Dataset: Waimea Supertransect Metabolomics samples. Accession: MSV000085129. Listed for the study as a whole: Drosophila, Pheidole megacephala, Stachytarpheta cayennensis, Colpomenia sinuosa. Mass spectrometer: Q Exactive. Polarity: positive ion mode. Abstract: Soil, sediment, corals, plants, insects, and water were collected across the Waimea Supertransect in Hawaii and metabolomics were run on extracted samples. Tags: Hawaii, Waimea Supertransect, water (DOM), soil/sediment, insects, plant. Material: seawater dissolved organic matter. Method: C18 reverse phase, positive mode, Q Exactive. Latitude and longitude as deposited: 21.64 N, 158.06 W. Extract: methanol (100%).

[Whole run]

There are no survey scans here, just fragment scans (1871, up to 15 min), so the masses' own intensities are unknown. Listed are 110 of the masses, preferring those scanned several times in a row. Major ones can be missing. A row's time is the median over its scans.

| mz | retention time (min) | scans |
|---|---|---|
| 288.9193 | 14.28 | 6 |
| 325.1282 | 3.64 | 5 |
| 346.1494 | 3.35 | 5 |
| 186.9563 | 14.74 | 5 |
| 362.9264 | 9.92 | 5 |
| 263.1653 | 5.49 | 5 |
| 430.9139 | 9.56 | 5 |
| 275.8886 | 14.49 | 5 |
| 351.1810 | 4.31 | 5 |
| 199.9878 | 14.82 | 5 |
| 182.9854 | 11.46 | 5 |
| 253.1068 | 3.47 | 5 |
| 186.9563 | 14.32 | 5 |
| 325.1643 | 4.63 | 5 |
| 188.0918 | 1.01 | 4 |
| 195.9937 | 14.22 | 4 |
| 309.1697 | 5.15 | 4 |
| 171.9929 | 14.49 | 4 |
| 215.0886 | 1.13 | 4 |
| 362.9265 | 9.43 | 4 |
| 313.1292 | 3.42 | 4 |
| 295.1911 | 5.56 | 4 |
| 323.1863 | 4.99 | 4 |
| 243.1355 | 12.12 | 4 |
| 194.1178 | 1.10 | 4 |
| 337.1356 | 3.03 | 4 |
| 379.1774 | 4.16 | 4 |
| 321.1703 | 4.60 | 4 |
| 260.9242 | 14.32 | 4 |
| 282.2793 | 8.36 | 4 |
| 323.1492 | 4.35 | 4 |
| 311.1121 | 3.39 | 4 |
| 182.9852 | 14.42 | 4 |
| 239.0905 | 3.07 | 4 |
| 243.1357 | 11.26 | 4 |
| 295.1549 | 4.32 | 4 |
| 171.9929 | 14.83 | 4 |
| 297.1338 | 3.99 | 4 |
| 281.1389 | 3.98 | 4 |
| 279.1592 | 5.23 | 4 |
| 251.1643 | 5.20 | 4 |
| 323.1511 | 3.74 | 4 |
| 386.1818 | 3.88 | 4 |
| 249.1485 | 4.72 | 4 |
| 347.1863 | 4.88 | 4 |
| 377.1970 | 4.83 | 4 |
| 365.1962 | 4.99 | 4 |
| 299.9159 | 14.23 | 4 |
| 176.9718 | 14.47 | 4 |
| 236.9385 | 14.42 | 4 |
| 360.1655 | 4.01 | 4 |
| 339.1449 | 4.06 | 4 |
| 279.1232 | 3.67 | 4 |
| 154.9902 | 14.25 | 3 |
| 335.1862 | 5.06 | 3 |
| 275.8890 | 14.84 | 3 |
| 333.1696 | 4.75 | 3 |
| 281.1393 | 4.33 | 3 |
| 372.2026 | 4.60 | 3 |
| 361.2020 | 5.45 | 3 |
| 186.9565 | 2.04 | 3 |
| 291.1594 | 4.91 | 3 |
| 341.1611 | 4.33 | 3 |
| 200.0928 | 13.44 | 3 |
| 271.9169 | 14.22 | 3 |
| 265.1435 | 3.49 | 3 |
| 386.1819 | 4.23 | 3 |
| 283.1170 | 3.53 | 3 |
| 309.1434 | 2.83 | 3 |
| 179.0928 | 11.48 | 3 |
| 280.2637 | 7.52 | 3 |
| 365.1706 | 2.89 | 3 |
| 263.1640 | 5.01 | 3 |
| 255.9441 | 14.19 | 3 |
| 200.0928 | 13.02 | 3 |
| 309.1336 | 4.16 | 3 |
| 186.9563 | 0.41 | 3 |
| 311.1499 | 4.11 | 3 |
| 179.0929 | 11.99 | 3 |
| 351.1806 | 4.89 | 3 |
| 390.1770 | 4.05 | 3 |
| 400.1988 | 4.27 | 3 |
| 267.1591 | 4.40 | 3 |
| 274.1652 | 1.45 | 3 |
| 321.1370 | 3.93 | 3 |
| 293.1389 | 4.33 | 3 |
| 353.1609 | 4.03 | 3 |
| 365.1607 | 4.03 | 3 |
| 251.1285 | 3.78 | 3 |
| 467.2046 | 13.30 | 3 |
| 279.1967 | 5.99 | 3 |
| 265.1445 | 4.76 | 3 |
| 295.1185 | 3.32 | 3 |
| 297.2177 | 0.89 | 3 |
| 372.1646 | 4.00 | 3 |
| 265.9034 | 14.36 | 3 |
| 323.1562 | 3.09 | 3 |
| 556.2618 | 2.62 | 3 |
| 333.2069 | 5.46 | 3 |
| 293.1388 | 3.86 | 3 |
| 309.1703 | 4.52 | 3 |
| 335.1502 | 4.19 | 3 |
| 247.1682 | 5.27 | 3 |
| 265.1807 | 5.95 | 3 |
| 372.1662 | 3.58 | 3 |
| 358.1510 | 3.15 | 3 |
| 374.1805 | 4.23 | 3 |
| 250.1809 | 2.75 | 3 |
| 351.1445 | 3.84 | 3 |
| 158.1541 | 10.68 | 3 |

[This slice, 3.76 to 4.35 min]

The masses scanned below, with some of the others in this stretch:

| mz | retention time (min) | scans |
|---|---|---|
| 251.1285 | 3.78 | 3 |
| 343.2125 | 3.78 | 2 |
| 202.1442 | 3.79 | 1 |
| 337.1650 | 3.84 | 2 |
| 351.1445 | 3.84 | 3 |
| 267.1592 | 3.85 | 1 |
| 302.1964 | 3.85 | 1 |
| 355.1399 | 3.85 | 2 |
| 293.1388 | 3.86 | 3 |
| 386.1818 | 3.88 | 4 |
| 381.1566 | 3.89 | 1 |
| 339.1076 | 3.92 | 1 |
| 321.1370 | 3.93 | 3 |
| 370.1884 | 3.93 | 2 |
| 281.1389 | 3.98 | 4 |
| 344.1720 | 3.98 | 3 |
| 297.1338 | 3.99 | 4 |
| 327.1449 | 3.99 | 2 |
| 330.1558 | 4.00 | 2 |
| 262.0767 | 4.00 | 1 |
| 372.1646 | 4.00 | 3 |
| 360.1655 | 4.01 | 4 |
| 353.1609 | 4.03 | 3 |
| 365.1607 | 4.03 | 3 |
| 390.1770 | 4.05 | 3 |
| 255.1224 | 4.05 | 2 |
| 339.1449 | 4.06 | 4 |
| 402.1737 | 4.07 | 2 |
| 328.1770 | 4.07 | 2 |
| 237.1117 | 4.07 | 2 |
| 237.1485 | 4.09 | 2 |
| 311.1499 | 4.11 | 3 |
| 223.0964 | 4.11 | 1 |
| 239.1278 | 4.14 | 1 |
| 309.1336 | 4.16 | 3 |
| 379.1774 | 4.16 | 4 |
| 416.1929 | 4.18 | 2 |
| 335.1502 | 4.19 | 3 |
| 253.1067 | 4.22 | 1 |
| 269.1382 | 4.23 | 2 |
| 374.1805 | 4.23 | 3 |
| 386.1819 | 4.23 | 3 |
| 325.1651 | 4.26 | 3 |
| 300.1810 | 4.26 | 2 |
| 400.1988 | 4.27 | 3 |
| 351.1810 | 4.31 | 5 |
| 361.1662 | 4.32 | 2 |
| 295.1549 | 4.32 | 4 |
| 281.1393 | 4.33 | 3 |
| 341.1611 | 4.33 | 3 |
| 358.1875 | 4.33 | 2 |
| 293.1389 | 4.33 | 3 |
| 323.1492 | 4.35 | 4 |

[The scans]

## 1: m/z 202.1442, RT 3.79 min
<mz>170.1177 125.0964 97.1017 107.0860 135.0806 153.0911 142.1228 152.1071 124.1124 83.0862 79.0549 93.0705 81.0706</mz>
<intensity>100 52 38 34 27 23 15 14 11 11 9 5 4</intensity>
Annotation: Ion C10H20NO3+, likely [M+H]+ of C10H19NO3; structure open. Class: Fatty Acyls.
Possible structures for C10H19NO3 [M+H]+ (probability):
methyl 9-amino-9-oxononanoate, COC(=O)CCCCCCCC(N)=O: 0.42
10-amino-10-oxodecanoic acid, NC(=O)CCCCCCCCC(=O)O: 0.03
8-amino-3,6-dimethyl-8-oxooctanoic acid, CC(CCC(C)CC(=O)O)CC(N)=O: 0.03
other: 0.52
Peaks:
m/z 79.0549 C6H7+
m/z 81.0706 C6H9+
m/z 83.0862 C6H11+
m/z 93.0705 C7H9+
m/z 97.1017 C7H13+
m/z 107.0860 C8H11+
m/z 124.1124 C8H14N+ loss of C2H6O3
m/z 125.0964 C8H13O+ loss of C2H7NO2
m/z 135.0806 C9H11O+
m/z 142.1228 C8H16NO+ loss of C2H4O2
m/z 152.1071 C9H14NO+
m/z 153.0911 C9H13O2+
m/z 170.1177 C9H16NO2+ loss of CH4O

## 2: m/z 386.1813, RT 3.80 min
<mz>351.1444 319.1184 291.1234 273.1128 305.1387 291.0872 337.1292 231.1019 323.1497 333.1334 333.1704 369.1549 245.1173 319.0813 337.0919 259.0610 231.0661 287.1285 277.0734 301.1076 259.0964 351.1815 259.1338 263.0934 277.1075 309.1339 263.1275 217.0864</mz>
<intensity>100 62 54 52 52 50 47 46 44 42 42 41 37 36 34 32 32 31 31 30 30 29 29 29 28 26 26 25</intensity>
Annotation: Ion C18H28NO8+, likely [M+NH4]+ of C18H24O8; structure open.
Peaks:
m/z 245.1173 C15H17O3+
m/z 259.0964 C15H15O4+
m/z 259.1338 C16H19O3+
m/z 263.1275 C15H19O4+
m/z 273.1128 C16H17O4+
m/z 277.1075 C15H17O5+
m/z 287.1285 C17H19O4+
m/z 291.0872 C15H15O6+
m/z 291.1234 C16H19O5+
m/z 301.1076 C17H17O5+
m/z 305.1387 C17H21O5+
m/z 309.1339 C16H21O6+ loss of C2H7NO2
m/z 319.1184 C17H19O6+
m/z 323.1497 C17H23O6+ loss of CH5NO2
m/z 333.1334 C18H21O6+ loss of 2 H2O + NH3
m/z 337.1292 C17H21O7+
m/z 351.1444 C18H23O7+ loss of H2O + NH3
m/z 369.1549 C18H25O8+ loss of NH3

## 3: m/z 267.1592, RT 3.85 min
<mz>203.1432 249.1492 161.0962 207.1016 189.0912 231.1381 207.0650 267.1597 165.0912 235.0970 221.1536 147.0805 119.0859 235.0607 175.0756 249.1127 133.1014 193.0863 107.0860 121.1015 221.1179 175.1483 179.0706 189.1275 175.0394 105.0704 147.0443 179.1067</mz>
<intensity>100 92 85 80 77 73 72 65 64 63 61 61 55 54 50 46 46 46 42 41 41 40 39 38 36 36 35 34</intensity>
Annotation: Ion formula C15H23O4+; adduct and structure open.
Peaks:
m/z 105.0704 C8H9+
m/z 107.0860 C8H11+
m/z 119.0859 C9H11+
m/z 121.1015 C9H13+
m/z 133.1014 C10H13+
m/z 147.0805 C10H11O+
m/z 161.0962 C11H13O+
m/z 165.0912 C10H13O2+
m/z 175.1483 C13H19+ loss of C2H4O4
m/z 179.0706 C10H11O3+ loss of C5H12O
m/z 179.1067 C11H15O2+ loss of C4H8O2
m/z 189.0912 C12H13O2+
m/z 189.1275 C13H17O+ loss of C2H6O3
m/z 193.0863 C11H13O3+ loss of C4H10O
m/z 203.1432 C14H19O+ loss of CH2O2 + H2O
m/z 207.1016 C12H15O3+ loss of C3H8O
m/z 221.1179 C13H17O3+ loss of C2H6O
m/z 221.1536 C14H21O2+ loss of CH2O2
m/z 231.1381 C15H19O2+ loss of 2 H2O
m/z 249.1492 C15H21O3+ loss of H2O
m/z 267.1597 precursor

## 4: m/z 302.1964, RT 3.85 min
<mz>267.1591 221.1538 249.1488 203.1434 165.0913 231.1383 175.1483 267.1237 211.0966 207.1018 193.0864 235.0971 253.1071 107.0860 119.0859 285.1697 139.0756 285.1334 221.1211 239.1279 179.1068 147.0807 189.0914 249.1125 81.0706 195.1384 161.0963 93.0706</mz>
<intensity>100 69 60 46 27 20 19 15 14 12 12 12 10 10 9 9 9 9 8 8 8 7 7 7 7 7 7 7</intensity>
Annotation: Ion C15H28NO5+, likely [M+NH4]+ of C15H24O5; structure open.
Peaks:
m/z 81.0706 C6H9+
m/z 93.0706 C7H9+
m/z 107.0860 C8H11+
m/z 119.0859 C9H11+
m/z 139.0756 C8H11O2+
m/z 147.0807 C10H11O+
m/z 161.0963 C11H13O+
m/z 165.0913 C10H13O2+
m/z 175.1483 C13H19+
m/z 189.0914 C12H13O2+
m/z 195.1384 C12H19O2+
m/z 203.1434 C14H19O+
m/z 207.1018 C12H15O3+
m/z 221.1538 C14H21O2+
m/z 231.1383 C15H19O2+
m/z 239.1279 C13H19O4+
m/z 249.1488 C15H21O3+ loss of 2 H2O + NH3
m/z 267.1591 C15H23O4+ loss of H2O + NH3
m/z 285.1697 C15H25O5+ loss of NH3

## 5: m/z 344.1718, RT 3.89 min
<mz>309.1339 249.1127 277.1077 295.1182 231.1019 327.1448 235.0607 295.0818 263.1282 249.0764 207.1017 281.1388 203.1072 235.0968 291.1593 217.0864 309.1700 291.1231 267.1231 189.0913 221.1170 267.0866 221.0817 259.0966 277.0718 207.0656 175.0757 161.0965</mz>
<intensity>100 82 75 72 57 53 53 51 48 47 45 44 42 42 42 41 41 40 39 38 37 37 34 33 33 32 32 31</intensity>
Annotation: Ion C16H26NO7+, likely [M+NH4]+ of C16H22O7; structure open.
Peaks:
m/z 161.0965 C11H13O+
m/z 175.0757 C11H11O2+
m/z 189.0913 C12H13O2+
m/z 203.1072 C13H15O2+
m/z 207.1017 C12H15O3+
m/z 217.0864 C13H13O3+
m/z 221.1170 C13H17O3+
m/z 231.1019 C14H15O3+
m/z 235.0968 C13H15O4+
m/z 249.0764 C13H13O5+
m/z 249.1127 C14H17O4+
m/z 259.0966 C15H15O4+
m/z 263.1282 C15H19O4+
m/z 267.0866 C13H15O6+
m/z 267.1231 C14H19O5+ loss of C2H7NO2
m/z 277.1077 C15H17O5+
m/z 281.1388 C15H21O5+ loss of CH5NO2
m/z 291.1231 C16H19O5+ loss of 2 H2O + NH3
m/z 295.1182 C15H19O6+
m/z 309.1339 C16H21O6+ loss of H2O + NH3
m/z 327.1448 C16H23O7+ loss of NH3

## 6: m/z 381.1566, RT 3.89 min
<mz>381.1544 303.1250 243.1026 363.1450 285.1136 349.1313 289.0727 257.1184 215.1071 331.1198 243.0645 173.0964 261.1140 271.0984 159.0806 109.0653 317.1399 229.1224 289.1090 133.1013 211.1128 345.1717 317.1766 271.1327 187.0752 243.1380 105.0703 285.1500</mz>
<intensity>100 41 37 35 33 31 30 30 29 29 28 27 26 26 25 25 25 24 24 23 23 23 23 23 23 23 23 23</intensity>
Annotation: Probably not a sample metabolite as such: calcium adduct ion, CaC15H32NO5Cl+.

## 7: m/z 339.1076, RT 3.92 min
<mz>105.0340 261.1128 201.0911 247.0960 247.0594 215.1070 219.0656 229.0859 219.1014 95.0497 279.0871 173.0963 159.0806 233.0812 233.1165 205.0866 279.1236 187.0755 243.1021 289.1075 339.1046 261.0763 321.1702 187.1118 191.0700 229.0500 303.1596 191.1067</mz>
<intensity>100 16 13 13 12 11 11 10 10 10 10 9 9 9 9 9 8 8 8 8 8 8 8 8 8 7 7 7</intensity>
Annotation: Ion C16H19O8+, likely [M+H]+ of C16H18O8; structure open.
Peaks:
m/z 95.0497 C6H7O+
m/z 105.0340 C7H5O+
m/z 159.0806 C11H11O+
m/z 173.0963 C12H13O+
m/z 187.0755 C12H11O2+
m/z 187.1118 C13H15O+
m/z 191.1067 C12H15O2+
m/z 201.0911 C13H13O2+
m/z 205.0866 C12H13O3+
m/z 215.1070 C14H15O2+
m/z 219.0656 C12H11O4+
m/z 219.1014 C13H15O3+
m/z 229.0500 C13H9O4+
m/z 229.0859 C14H13O3+
m/z 233.0812 C13H13O4+
m/z 243.1021 C15H15O3+ loss of CH4O5
m/z 261.0763 C14H13O5+ loss of C2H6O3
m/z 261.1128 C15H17O4+ loss of CH2O4
m/z 279.0871 C14H15O6+ loss of C2H4O2

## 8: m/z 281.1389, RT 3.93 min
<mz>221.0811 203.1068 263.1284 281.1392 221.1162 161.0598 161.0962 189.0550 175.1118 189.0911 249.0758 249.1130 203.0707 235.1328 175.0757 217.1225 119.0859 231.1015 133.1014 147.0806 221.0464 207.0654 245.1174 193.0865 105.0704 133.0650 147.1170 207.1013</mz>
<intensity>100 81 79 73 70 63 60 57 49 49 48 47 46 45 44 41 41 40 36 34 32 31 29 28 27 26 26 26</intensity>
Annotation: Ion formula C15H21O5+; adduct and structure open.
Peaks:
m/z 105.0704 C8H9+
m/z 119.0859 C9H11+
m/z 133.0650 C9H9O+
m/z 133.1014 C10H13+
m/z 147.0806 C10H11O+
m/z 147.1170 C11H15+
m/z 161.0598 C10H9O2+
m/z 161.0962 C11H13O+
m/z 175.0757 C11H11O2+
m/z 175.1118 C12H15O+
m/z 189.0911 C12H13O2+ loss of C3H8O3
m/z 193.0865 C11H13O3+ loss of C4H8O2
m/z 203.0707 C12H11O3+
m/z 203.1068 C13H15O2+ loss of C2H6O3
m/z 207.0654 C11H11O4+ loss of C4H10O
m/z 207.1013 C12H15O3+ loss of C3H6O2
m/z 217.1225 C14H17O2+ loss of CH2O2 + H2O
m/z 221.0811 C12H13O4+ loss of C3H8O
m/z 231.1015 C14H15O3+
m/z 235.1328 C14H19O3+ loss of CH2O2
m/z 245.1174 C15H17O3+ loss of 2 H2O
m/z 249.1130 C14H17O4+ loss of CH4O
m/z 263.1284 C15H19O4+ loss of H2O
m/z 281.1392 precursor

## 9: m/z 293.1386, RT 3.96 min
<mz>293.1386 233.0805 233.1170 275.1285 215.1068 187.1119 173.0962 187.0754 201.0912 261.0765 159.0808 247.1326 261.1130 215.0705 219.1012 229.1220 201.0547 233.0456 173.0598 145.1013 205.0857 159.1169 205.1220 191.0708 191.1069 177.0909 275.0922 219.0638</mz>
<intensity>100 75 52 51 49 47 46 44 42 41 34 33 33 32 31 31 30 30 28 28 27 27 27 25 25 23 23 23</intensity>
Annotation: Ion formula C16H21O5+; adduct and structure open.
Peaks:
m/z 145.1013 C11H13+
m/z 159.0808 C11H11O+
m/z 159.1169 C12H15+
m/z 173.0598 C11H9O2+
m/z 173.0962 C12H13O+
m/z 177.0909 C11H13O2+
m/z 187.0754 C12H11O2+
m/z 187.1119 C13H15O+
m/z 191.0708 C11H11O3+
m/z 191.1069 C12H15O2+
m/z 201.0912 C13H13O2+ loss of C3H8O3
m/z 205.0857 C12H13O3+ loss of C4H8O2
m/z 205.1220 C13H17O2+ loss of C3H4O3
m/z 215.0705 C13H11O3+
m/z 215.1068 C14H15O2+ loss of C2H6O3
m/z 219.1012 C13H15O3+ loss of C3H6O2
m/z 229.1220 C15H17O2+ loss of CH2O2 + H2O
m/z 233.0805 C13H13O4+ loss of C3H8O
m/z 233.1170 C14H17O3+ loss of C2H4O2
m/z 247.1326 C15H19O3+ loss of CH2O2
m/z 261.1130 C15H17O4+ loss of CH4O
m/z 275.1285 C16H19O4+ loss of H2O
m/z 293.1386 precursor

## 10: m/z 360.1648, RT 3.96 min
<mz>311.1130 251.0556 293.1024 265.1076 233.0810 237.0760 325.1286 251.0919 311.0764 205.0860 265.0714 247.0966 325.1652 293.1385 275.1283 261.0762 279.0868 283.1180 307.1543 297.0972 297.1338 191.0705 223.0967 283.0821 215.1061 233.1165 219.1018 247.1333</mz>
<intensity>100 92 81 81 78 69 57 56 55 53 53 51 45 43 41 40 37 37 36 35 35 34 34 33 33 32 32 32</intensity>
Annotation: Ion C16H26NO8+, likely [M+NH4]+ of C16H22O8; structure open.
Peaks:
m/z 191.0705 C11H11O3+
m/z 219.1018 C13H15O3+
m/z 223.0967 C12H15O4+
m/z 233.0810 C13H13O4+
m/z 247.0966 C14H15O4+
m/z 247.1333 C15H19O3+
m/z 251.0919 C13H15O5+
m/z 261.0762 C14H13O5+
m/z 265.0714 C13H13O6+
m/z 265.1076 C14H17O5+
m/z 279.0868 C14H15O6+
m/z 283.0821 C13H15O7+
m/z 283.1180 C14H19O6+ loss of C2H7NO2
m/z 293.1024 C15H17O6+
m/z 297.0972 C14H17O7+
m/z 297.1338 C15H21O6+ loss of CH5NO2
m/z 311.1130 C15H19O7+
m/z 325.1286 C16H21O7+ loss of H2O + NH3

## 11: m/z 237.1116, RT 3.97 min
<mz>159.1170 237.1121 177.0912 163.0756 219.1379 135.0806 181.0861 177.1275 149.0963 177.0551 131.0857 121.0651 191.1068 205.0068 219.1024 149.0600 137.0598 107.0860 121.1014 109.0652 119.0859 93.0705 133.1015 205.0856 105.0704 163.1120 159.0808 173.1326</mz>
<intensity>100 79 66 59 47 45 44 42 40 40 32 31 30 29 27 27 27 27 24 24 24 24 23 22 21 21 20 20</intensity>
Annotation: Ion formula C13H17O4+; adduct and structure open.
Peaks:
m/z 93.0705 C7H9+
m/z 105.0704 C8H9+
m/z 107.0860 C8H11+
m/z 109.0652 C7H9O+
m/z 119.0859 C9H11+
m/z 121.0651 C8H9O+
m/z 121.1014 C9H13+
m/z 131.0857 C10H11+
m/z 133.1015 C10H13+
m/z 135.0806 C9H11O+
m/z 137.0598 C8H9O2+
m/z 149.0600 C9H9O2+ loss of C4H8O2
m/z 149.0963 C10H13O+ loss of C3H4O3
m/z 159.0808 C11H11O+ loss of C2H6O3
m/z 159.1170 C12H15+ loss of CH2O4
m/z 163.0756 C10H11O2+ loss of C3H6O2
m/z 163.1120 C11H15O+ loss of C2H2O3
m/z 177.0551 C10H9O3+ loss of C3H8O
m/z 177.0912 C11H13O2+ loss of C2H4O2
m/z 181.0861 C10H13O3+ loss of C3H4O
m/z 191.1068 C12H15O2+ loss of CH2O2
m/z 205.0856 C12H13O3+ loss of CH4O
m/z 219.1024 C13H15O3+ loss of H2O
m/z 237.1121 precursor

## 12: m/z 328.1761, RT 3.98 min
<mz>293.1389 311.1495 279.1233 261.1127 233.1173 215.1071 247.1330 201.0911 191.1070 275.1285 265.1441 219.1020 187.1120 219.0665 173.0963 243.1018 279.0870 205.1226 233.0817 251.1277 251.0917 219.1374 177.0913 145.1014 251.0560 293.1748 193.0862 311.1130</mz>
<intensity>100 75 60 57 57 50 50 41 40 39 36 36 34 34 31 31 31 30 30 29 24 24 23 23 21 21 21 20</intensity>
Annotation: Ion C16H26NO6+, likely [M+NH4]+ of C16H22O6; structure open.
Peaks:
m/z 145.1014 C11H13+
m/z 173.0963 C12H13O+
m/z 177.0913 C11H13O2+
m/z 187.1120 C13H15O+
m/z 191.1070 C12H15O2+
m/z 193.0862 C11H13O3+
m/z 201.0911 C13H13O2+
m/z 205.1226 C13H17O2+
m/z 215.1071 C14H15O2+
m/z 219.1020 C13H15O3+
m/z 233.0817 C13H13O4+
m/z 233.1173 C14H17O3+
m/z 243.1018 C15H15O3+
m/z 247.1330 C15H19O3+
m/z 251.0917 C13H15O5+
m/z 251.1277 C14H19O4+ loss of C2H7NO2
m/z 261.1127 C15H17O4+
m/z 265.1441 C15H21O4+ loss of CH5NO2
m/z 275.1285 C16H19O4+ loss of 2 H2O + NH3
m/z 279.1233 C15H19O5+
m/z 293.1389 C16H21O5+ loss of H2O + NH3
m/z 311.1495 C16H23O6+ loss of NH3

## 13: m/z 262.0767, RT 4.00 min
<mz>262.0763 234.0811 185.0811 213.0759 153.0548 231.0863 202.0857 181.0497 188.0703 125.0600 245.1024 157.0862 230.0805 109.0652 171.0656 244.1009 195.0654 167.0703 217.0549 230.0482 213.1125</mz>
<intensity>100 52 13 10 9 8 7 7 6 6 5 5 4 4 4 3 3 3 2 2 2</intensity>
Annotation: Probably not a sample metabolite as such: calcium adduct ion, CaC12H16NO3+.

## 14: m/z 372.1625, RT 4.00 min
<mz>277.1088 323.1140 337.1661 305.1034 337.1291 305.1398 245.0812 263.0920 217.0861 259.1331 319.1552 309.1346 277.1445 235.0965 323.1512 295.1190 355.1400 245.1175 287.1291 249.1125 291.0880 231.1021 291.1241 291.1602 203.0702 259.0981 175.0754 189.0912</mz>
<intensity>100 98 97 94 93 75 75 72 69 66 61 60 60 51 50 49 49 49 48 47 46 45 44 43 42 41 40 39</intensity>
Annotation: Ion C17H26NO8+, likely [M+NH4]+ of C17H22O8; structure open.
Peaks:
m/z 175.0754 C11H11O2+
m/z 189.0912 C12H13O2+
m/z 203.0702 C12H11O3+
m/z 231.1021 C14H15O3+
m/z 235.0965 C13H15O4+
m/z 245.0812 C14H13O4+
m/z 245.1175 C15H17O3+
m/z 249.1125 C14H17O4+
m/z 259.0981 C15H15O4+
m/z 259.1331 C16H19O3+
m/z 263.0920 C14H15O5+
m/z 277.1088 C15H17O5+
m/z 277.1445 C16H21O4+ loss of CH5NO4
m/z 291.0880 C15H15O6+
m/z 291.1241 C16H19O5+
m/z 295.1190 C15H19O6+ loss of C2H7NO2
m/z 305.1034 C16H17O6+
m/z 309.1346 C16H21O6+ loss of CH5NO2
m/z 323.1140 C16H19O7+
m/z 337.1291 C17H21O7+ loss of H2O + NH3
m/z 355.1400 C17H23O8+ loss of NH3

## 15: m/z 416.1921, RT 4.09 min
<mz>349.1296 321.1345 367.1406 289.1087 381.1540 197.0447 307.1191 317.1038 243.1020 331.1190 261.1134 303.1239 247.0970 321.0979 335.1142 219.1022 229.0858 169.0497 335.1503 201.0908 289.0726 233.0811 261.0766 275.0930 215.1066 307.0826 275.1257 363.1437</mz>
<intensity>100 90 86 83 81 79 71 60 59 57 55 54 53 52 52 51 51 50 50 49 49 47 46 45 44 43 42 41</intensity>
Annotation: Ion C19H30NO9+, likely [M+NH4]+ of C19H26O9; structure open.
Peaks:
m/z 169.0497 C8H9O4+
m/z 197.0447 C9H9O5+
m/z 201.0908 C13H13O2+
m/z 215.1066 C14H15O2+
m/z 219.1022 C13H15O3+
m/z 289.1087 C16H17O5+
m/z 303.1239 C17H19O5+
m/z 307.1191 C16H19O6+
m/z 317.1038 C17H17O6+
m/z 321.0979 C16H17O7+
m/z 321.1345 C17H21O6+
m/z 331.1190 C18H19O6+
m/z 335.1142 C17H19O7+
m/z 335.1503 C18H23O6+
m/z 349.1296 C18H21O7+
m/z 363.1437 C19H23O7+ loss of 2 H2O + NH3
m/z 367.1406 C18H23O8+
m/z 381.1540 C19H25O8+ loss of H2O + NH3

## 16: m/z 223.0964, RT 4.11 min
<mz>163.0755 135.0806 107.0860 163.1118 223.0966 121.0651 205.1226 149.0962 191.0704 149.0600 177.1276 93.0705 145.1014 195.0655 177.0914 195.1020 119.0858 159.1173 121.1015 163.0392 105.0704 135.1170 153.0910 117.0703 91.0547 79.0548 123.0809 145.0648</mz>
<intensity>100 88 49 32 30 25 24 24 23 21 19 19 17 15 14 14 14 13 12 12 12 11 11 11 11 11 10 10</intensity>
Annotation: Ion formula C12H15O4+; adduct and structure open.
Peaks:
m/z 79.0548 C6H7+
m/z 91.0547 C7H7+
m/z 93.0705 C7H9+
m/z 105.0704 C8H9+
m/z 107.0860 C8H11+
m/z 117.0703 C9H9+
m/z 119.0858 C9H11+
m/z 121.0651 C8H9O+
m/z 121.1015 C9H13+
m/z 123.0809 C8H11O+
m/z 135.0806 C9H11O+ loss of C3H4O3
m/z 135.1170 C10H15+ loss of C2O4
m/z 145.0648 C10H9O+ loss of C2H6O3
m/z 145.1014 C11H13+ loss of CH2O4
m/z 149.0600 C9H9O2+ loss of C3H6O2
m/z 149.0962 C10H13O+ loss of C2H2O3
m/z 153.0910 C9H13O2+ loss of C3H2O2
m/z 163.0392 C9H7O3+ loss of C3H8O
m/z 163.0755 C10H11O2+ loss of C2H4O2
m/z 177.0914 C11H13O2+ loss of CH2O2
m/z 191.0704 C11H11O3+ loss of CH4O
m/z 195.0655 C10H11O4+ loss of C2H4
m/z 195.1020 C11H15O3+ loss of CO
m/z 223.0966 precursor

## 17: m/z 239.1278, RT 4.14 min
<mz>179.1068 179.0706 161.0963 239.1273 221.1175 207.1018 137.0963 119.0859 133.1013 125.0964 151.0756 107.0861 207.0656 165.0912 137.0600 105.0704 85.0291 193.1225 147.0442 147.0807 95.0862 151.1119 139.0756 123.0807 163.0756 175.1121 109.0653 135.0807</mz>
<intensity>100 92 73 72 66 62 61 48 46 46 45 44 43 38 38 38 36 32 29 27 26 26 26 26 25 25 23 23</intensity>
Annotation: Ion formula C13H19O4+; adduct and structure open.
Peaks:
m/z 85.0291 C4H5O2+
m/z 95.0862 C7H11+
m/z 105.0704 C8H9+
m/z 107.0861 C8H11+
m/z 109.0653 C7H9O+
m/z 119.0859 C9H11+
m/z 123.0807 C8H11O+
m/z 125.0964 C8H13O+
m/z 133.1013 C10H13+
m/z 135.0807 C9H11O+
m/z 137.0600 C8H9O2+
m/z 137.0963 C9H13O+
m/z 139.0756 C8H11O2+
m/z 147.0807 C10H11O+ loss of C3H8O3
m/z 151.0756 C9H11O2+ loss of C4H8O2
m/z 151.1119 C10H15O+ loss of C3H4O3
m/z 161.0963 C11H13O+ loss of C2H6O3
m/z 163.0756 C10H11O2+ loss of C3H8O2
m/z 165.0912 C10H13O2+ loss of C3H6O2
m/z 175.1121 C12H15O+ loss of CH2O2 + H2O
m/z 179.0706 C10H11O3+ loss of C3H8O
m/z 179.1068 C11H15O2+ loss of C2H4O2
m/z 193.1225 C12H17O2+ loss of CH2O2
m/z 207.1018 C12H15O3+ loss of CH4O
m/z 221.1175 C13H17O3+ loss of H2O
m/z 239.1273 precursor

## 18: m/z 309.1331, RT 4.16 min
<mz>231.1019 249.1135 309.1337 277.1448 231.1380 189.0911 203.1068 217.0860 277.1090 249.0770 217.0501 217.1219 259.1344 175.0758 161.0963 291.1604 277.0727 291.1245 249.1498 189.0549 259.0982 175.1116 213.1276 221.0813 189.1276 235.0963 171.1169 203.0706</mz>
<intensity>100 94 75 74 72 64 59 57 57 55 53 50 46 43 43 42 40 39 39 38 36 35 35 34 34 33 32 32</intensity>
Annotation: Ion formula C16H21O6+; adduct and structure open.
Peaks:
m/z 161.0963 C11H13O+
m/z 171.1169 C13H15+
m/z 175.0758 C11H11O2+
m/z 175.1116 C12H15O+
m/z 189.0549 C11H9O3+
m/z 189.0911 C12H13O2+
m/z 189.1276 C13H17O+
m/z 203.0706 C12H11O3+
m/z 203.1068 C13H15O2+
m/z 213.1276 C15H17O+ loss of CH4O5
m/z 217.0860 C13H13O3+ loss of C3H8O3
m/z 221.0813 C12H13O4+ loss of C4H8O2
m/z 231.1019 C14H15O3+ loss of C2H6O3
m/z 231.1380 C15H19O2+ loss of CH2O4
m/z 235.0963 C13H15O4+ loss of C3H6O2
m/z 249.0770 C13H13O5+ loss of C3H8O
m/z 249.1135 C14H17O4+ loss of C2H4O2
m/z 259.0982 C15H15O4+
m/z 277.1090 C15H17O5+ loss of CH4O
m/z 291.1245 C16H19O5+ loss of H2O
m/z 309.1337 precursor

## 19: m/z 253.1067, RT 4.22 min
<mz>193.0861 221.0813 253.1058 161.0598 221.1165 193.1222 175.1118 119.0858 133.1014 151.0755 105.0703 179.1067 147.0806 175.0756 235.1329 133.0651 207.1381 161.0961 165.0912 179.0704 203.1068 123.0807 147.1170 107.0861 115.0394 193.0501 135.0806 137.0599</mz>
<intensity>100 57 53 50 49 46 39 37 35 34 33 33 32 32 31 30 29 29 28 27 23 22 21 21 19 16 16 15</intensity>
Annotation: Precursor loses CH4O to 221.0813, C2H4O2 to 193.0861, C2H2O3 to 179.1067. Formula candidates: C13H17O5+ 0.75. Top candidate: [M+H]+ of C13H16O5. If C13H17O5+: fragments: 221.0813 C12H13O4+, 193.0861 C11H13O3+, 193.0501 C10H9O4+, 179.1067 C11H15O2+, 179.0704 C10H11O3+, 175.1118 C12H15O+, 175.0756 C11H11O2+, 165.0912 C10H13O2+, 161.0961 C11H13O+, 161.0598 C10H9O2+, 151.0755 C9H11O2+, 147.1170 C11H15+, 147.0806 C10H11O+, 137.0599 C8H9O2+, 135.0806 C9H11O+, 133.1014 C10H13+, 133.0651 C9H9O+, 123.0807 C8H11O+, 119.0858 C9H11+, 115.0394 C5H7O3+, 107.0861 C8H11+, 105.0703 C8H9+. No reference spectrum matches. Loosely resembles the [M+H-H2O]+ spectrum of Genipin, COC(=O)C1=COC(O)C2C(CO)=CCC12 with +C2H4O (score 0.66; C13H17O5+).

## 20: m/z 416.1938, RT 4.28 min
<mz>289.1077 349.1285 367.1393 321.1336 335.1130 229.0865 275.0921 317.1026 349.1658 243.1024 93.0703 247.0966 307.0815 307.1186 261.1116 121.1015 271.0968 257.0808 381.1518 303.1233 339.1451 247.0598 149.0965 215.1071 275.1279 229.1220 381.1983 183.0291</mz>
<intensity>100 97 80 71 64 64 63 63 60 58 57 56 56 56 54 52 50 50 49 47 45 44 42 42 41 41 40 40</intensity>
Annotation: Ion C19H30NO9+, likely [M+NH4]+ of C19H26O9; structure open.
Peaks:
m/z 93.0703 C7H9+
m/z 121.1015 C9H13+
m/z 149.0965 C10H13O+
m/z 183.0291 C8H7O5+
m/z 215.1071 C14H15O2+
m/z 271.0968 C16H15O4+
m/z 275.1279 C16H19O4+
m/z 289.1077 C16H17O5+
m/z 303.1233 C17H19O5+
m/z 307.1186 C16H19O6+
m/z 317.1026 C17H17O6+
m/z 321.1336 C17H21O6+
m/z 335.1130 C17H19O7+
m/z 339.1451 C17H23O7+ loss of C2H7NO2
m/z 349.1285 C18H21O7+
m/z 367.1393 C18H23O8+

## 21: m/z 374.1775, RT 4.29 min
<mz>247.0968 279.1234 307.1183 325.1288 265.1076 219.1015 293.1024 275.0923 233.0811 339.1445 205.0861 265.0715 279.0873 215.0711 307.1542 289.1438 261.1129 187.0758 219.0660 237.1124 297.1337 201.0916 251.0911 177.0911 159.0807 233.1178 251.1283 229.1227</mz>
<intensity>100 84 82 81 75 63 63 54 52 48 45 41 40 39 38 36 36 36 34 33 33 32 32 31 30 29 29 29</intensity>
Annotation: Formula: undetermined. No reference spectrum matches.

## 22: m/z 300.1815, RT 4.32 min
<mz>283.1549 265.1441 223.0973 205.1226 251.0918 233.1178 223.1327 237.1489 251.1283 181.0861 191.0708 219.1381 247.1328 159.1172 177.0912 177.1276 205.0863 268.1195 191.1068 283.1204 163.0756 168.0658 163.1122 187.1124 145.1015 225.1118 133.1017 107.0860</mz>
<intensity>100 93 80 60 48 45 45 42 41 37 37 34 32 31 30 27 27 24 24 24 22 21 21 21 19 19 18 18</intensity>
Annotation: Ion formula probably C15H26NO5+. Another ion of the same compound would help confirm this.
Peaks:
m/z 107.0860 C8H11+
m/z 133.1017 C10H13+
m/z 145.1015 C11H13+
m/z 159.1172 C12H15+
m/z 163.0756 C10H11O2+
m/z 163.1122 C11H15O+
m/z 168.0658 C8H10NO3+
m/z 177.1276 C12H17O+
m/z 181.0861 C10H13O3+
m/z 187.1124 C13H15O+
m/z 191.1068 C12H15O2+
m/z 205.0863 C12H13O3+
m/z 205.1226 C13H17O2+
m/z 219.1381 C14H19O2+
m/z 223.0973 C12H15O4+
m/z 223.1327 C13H19O3+ loss of C2H7NO2
m/z 233.1178 C14H17O3+
m/z 237.1489 C14H21O3+ loss of CH5NO2
m/z 247.1328 C15H19O3+ loss of 2 H2O + NH3
m/z 251.1283 C14H19O4+
m/z 265.1441 C15H21O4+ loss of H2O + NH3
m/z 283.1549 C15H23O5+ loss of NH3

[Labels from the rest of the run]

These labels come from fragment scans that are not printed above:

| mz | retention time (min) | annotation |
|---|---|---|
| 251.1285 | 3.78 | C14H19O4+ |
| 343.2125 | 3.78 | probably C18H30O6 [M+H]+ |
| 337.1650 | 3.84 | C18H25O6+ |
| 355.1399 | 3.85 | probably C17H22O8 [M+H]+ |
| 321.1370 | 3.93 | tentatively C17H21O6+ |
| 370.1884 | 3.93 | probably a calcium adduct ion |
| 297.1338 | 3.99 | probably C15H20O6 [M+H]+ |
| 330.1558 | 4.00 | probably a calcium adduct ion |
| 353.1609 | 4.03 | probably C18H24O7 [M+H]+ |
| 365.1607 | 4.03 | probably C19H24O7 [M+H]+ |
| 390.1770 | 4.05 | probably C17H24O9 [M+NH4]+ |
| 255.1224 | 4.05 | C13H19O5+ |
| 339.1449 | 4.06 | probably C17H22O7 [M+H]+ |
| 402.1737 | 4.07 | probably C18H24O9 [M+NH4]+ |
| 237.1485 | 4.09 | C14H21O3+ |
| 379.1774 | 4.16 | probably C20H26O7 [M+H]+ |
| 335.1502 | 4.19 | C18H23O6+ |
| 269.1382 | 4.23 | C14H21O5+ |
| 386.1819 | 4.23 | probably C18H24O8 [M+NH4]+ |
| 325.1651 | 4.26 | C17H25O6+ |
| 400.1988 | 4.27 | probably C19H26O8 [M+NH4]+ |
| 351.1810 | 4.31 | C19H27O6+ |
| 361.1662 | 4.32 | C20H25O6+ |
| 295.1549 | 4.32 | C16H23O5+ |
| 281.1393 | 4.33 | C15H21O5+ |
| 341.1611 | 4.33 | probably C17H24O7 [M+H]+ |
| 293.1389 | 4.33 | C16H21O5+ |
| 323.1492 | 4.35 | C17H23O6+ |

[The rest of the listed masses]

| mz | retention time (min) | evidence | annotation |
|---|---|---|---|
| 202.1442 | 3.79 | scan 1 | probably C10H19NO3 [M+H]+ |
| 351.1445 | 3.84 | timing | probably [M+H-H2O]+ of the molecule that gives 386.1818 (C18H24O8) |
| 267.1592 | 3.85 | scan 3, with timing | probably [M+H-H2O]+ of the molecule that gives 302.1964 (C15H24O5) |
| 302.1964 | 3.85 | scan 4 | probably C15H24O5 [M+NH4]+ |
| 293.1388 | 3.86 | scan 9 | C16H21O5+ |
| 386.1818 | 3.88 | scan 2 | probably C18H24O8 [M+NH4]+ |
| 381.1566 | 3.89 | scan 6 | probably a calcium adduct ion |
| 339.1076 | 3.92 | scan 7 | probably C16H18O8 [M+H]+ |
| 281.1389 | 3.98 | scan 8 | C15H21O5+ |
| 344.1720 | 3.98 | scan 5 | probably C16H22O7 [M+NH4]+ |
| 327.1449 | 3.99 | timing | probably [M+H]+ of the molecule that gives 344.1720 (C16H22O7) |
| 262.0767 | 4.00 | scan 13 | probably a calcium adduct ion |
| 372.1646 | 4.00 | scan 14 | probably C17H22O8 [M+NH4]+ |
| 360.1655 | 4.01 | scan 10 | probably C16H22O8 [M+NH4]+ |
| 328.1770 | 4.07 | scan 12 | probably C16H22O6 [M+NH4]+ |
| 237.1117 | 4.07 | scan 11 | C13H17O4+ |
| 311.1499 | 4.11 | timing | probably [M+H]+ of the molecule that gives 328.1770 (C16H22O6) |
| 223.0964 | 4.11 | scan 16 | C12H15O4+ |
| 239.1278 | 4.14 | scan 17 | C13H19O4+ |
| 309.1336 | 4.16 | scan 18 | C16H21O6+ |
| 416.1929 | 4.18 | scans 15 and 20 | probably C19H26O9 [M+NH4]+ |
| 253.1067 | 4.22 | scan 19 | not assigned |
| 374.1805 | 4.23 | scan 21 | not assigned |
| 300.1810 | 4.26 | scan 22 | tentatively C15H26NO5+ |
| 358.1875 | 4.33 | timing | probably [M+NH4]+ of the molecule that gives 341.1611 (C17H24O7) |

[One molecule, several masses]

- At 3.85 min, 2 masses probably come from one molecule, C15H24O5: 302.1964 [M+NH4]+ and 267.1592 [M+H-H2O]+.
- At 3.88 min, 2 masses probably come from one molecule, C18H24O8: 386.1818 [M+NH4]+ and 351.1445 [M+H-H2O]+.
- At 3.98 min, 2 masses probably come from one molecule, C16H22O7: 344.1720 [M+NH4]+ and 327.1449 [M+H]+.
- At 4.07 min, 2 masses probably come from one molecule, C16H22O6: 328.1770 [M+NH4]+ and 311.1499 [M+H]+.
- At 4.33 min, 2 masses probably come from one molecule, C17H24O7: 341.1611 [M+H]+ and 358.1875 [M+NH4]+.